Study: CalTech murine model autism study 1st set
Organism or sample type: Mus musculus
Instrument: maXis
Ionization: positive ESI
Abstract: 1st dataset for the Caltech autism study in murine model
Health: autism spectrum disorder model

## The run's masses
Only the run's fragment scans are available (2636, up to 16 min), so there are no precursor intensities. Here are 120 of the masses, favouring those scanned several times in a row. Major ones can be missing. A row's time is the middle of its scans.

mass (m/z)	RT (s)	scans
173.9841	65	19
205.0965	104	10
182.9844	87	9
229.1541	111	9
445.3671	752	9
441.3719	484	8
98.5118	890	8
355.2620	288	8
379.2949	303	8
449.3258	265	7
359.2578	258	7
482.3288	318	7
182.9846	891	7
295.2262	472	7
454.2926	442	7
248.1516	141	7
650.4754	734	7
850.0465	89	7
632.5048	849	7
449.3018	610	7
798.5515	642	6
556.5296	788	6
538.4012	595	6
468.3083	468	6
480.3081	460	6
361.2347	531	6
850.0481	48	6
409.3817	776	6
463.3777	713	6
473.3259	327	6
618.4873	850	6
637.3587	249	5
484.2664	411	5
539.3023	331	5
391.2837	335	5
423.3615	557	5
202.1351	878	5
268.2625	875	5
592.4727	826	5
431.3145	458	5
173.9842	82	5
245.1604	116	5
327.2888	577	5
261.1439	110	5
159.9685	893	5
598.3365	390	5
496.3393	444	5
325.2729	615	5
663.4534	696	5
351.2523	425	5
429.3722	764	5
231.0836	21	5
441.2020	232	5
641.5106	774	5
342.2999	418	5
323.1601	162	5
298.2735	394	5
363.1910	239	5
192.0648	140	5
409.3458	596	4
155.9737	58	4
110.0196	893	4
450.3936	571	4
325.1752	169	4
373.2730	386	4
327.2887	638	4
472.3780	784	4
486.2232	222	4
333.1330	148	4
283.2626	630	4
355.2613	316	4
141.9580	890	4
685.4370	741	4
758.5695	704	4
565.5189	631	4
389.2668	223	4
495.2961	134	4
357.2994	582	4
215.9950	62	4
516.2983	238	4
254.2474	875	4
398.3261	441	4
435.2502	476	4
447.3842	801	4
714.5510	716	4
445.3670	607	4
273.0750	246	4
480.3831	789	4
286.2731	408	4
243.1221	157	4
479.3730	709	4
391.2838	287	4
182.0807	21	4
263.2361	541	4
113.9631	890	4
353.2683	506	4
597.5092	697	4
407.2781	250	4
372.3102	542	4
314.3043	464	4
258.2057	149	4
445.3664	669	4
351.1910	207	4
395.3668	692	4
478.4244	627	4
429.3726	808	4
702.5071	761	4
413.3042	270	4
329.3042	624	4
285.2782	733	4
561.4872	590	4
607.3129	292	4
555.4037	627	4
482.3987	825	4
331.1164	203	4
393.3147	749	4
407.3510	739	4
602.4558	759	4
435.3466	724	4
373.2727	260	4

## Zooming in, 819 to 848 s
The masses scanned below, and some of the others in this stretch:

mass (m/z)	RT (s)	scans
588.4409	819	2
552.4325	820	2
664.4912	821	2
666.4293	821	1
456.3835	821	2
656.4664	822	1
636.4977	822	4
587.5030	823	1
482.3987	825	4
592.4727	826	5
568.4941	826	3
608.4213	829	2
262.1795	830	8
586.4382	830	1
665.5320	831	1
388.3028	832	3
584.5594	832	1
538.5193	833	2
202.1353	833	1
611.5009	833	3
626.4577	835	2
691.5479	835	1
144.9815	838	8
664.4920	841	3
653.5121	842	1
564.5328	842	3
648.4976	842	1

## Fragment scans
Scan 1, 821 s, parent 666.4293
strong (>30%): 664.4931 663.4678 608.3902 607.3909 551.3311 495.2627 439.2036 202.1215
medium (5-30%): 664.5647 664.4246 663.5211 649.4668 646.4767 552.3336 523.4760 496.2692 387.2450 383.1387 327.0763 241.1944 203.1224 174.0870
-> Not annotated.

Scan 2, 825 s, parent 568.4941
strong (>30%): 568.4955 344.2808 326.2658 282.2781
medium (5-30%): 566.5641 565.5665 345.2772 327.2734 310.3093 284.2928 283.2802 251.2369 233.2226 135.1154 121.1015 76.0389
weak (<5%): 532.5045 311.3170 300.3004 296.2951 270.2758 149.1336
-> The ion is C34H66NO5+. This scan alone may not settle the call.

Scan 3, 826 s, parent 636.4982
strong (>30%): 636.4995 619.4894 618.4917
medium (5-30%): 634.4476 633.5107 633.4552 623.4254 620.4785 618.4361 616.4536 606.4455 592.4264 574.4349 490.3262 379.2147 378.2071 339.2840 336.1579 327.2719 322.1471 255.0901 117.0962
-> Ion formula probably C41H66NO4+.

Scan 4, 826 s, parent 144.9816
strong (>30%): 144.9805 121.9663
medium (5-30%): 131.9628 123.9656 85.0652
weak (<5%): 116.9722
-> Reads as inorganic or metal-containing ion. Estimated probability 0.80.

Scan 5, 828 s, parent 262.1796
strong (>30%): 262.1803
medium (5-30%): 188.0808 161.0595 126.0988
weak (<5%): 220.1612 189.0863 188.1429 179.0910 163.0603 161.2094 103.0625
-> Likely formula C16H23NO2 ([M+H]+, ion C16H24NO2+).

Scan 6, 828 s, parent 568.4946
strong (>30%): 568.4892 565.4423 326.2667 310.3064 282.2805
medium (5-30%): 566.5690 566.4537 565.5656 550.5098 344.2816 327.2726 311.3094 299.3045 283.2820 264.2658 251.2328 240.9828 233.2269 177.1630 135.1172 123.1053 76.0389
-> The ion is C34H66NO5+. This scan alone may not settle the call.

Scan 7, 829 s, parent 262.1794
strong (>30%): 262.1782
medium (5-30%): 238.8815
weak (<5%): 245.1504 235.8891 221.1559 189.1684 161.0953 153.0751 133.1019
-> Ion formula probably C16H24NO2+.

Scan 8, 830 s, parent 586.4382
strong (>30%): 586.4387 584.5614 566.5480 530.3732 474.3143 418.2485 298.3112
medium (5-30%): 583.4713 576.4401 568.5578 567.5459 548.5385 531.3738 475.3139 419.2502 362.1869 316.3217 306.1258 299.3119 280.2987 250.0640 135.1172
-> Ion formula probably C36H61NO3P+. This scan alone may not settle the call.

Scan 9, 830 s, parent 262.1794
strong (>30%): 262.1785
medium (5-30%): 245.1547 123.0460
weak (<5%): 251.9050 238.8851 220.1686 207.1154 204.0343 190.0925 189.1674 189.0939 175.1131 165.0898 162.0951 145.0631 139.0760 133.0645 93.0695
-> Ion formula probably C16H24NO2+.

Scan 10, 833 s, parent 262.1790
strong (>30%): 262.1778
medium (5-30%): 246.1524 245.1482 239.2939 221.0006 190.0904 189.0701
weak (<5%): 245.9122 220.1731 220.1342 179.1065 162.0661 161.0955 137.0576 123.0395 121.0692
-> Ion formula probably C16H24NO2+.

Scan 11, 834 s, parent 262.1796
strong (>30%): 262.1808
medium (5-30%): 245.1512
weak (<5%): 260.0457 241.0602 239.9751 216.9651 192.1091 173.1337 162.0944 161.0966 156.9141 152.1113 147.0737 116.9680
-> The ion is C16H24NO2+. This scan alone may not settle the call.

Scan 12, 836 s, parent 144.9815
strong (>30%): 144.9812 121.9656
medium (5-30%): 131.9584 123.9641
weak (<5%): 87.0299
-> Reads as inorganic or metal-containing ion. Estimated probability 0.80.

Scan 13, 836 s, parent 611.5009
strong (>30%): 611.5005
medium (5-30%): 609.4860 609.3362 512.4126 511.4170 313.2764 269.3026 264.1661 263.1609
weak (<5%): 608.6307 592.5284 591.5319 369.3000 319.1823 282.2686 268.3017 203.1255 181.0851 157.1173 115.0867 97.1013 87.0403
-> By mass alone: 115.0867 C5H11N2O+, 97.1013 C7H13+.

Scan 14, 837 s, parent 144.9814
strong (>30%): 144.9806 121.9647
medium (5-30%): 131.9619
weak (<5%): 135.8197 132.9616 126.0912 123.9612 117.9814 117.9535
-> Reads as inorganic or metal-containing ion. Estimated probability 0.80.

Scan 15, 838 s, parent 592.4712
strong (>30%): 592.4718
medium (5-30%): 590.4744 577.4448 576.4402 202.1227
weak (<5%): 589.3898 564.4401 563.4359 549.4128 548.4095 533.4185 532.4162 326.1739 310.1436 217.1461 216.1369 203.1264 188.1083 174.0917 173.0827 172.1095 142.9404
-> Formula candidates: C39H62NO3+, score 0.72. Under C39H62NO3+: assigned product ions: 576.4402 C38H58NO3+, 564.4401 C37H58NO3+, 548.4095 C36H54NO3+, 326.1739 C20H24NO3+, 310.1436 C19H20NO3+, 216.1369 C14H18NO+, 202.1227 C13H16NO+, 174.0917 C11H12NO+.

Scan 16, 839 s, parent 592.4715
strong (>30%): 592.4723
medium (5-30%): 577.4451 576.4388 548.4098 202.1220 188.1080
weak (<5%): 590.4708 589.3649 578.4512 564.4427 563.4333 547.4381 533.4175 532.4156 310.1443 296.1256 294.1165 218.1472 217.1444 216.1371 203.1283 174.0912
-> Formula candidates: C39H62NO3+, score 0.72. Under C39H62NO3+: assigned ions: 576.4388 C38H58NO3+, 548.4098 C36H54NO3+, 532.4156 C36H54NO2+, 310.1443 C19H20NO3+, 216.1371 C14H18NO+, 202.1220 C13H16NO+, 174.0912 C11H12NO+.

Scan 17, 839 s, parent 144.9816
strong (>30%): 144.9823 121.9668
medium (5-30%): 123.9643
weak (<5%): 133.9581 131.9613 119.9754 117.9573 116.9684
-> Reads as inorganic or metal-containing ion. Estimated probability 0.80.

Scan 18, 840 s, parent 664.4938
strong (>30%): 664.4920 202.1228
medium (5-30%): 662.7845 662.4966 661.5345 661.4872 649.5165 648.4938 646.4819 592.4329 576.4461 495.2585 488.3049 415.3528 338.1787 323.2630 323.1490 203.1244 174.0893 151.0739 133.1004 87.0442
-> Mass differences fit H2O to 646.4819. By mass alone: 133.1004 C10H13+, 87.0442 C4H7O2+.

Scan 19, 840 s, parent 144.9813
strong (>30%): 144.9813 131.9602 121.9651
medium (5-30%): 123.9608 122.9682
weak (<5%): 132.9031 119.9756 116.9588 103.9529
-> Reads as inorganic or metal-containing ion. Estimated probability 0.80.

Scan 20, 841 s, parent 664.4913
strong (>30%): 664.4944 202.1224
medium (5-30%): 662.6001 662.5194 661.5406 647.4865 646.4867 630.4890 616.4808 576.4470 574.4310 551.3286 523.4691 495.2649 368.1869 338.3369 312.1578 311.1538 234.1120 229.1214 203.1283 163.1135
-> Formula candidates: C35H71NO8P+, score 0.24.

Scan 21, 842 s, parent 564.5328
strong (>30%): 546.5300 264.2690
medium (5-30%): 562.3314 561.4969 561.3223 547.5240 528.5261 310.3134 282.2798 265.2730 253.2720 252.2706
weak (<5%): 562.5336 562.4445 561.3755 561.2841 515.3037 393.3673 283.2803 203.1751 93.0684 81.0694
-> Fragments are those of a ceramide. Mass fits Cer 18:1;O2/18:1, C36H69NO3, as [M+H]+.
Assigned peaks: 264.2690 C18H34N+

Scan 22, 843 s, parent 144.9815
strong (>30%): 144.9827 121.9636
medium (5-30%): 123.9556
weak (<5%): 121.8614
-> Ion formula probably C2H7ClO3P+. Much of the strong signal is not assigned to this ion.

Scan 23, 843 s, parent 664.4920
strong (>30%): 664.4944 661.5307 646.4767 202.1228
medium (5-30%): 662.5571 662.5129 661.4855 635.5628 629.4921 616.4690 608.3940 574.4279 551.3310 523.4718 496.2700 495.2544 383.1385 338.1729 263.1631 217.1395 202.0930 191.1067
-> Mass differences fit C2H8NO4P to 523.4718.

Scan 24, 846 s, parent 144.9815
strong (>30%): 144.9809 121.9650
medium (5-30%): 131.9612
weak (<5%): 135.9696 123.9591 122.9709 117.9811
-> Reads as inorganic or metal-containing ion. Estimated probability 0.80.

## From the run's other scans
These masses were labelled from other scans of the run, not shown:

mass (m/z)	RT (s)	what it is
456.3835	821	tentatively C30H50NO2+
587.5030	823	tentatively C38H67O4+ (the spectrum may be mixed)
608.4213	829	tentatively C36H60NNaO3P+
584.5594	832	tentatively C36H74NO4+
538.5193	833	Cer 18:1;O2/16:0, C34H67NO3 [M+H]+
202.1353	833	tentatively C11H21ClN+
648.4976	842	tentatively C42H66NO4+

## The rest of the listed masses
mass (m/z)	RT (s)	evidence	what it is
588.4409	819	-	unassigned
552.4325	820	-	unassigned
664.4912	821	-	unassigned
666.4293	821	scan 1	unassigned
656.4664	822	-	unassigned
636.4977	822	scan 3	tentatively C41H66NO4+
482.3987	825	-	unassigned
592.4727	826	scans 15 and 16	unassigned
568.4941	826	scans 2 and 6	probably C34H66NO5+
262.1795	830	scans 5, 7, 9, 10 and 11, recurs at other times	probably C16H23NO2 [M+H]+ (perhaps background, or a peak's tail)
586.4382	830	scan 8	tentatively C36H61NO3P+
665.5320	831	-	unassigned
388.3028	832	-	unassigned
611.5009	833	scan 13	unassigned
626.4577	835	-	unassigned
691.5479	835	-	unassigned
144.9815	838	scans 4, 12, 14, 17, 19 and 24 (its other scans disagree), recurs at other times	probably an inorganic or metal-containing ion (perhaps background, or a peak's tail)
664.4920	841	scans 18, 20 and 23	unassigned
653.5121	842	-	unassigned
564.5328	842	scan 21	Cer 18:1;O2/18:1, C36H69NO3 [M+H]+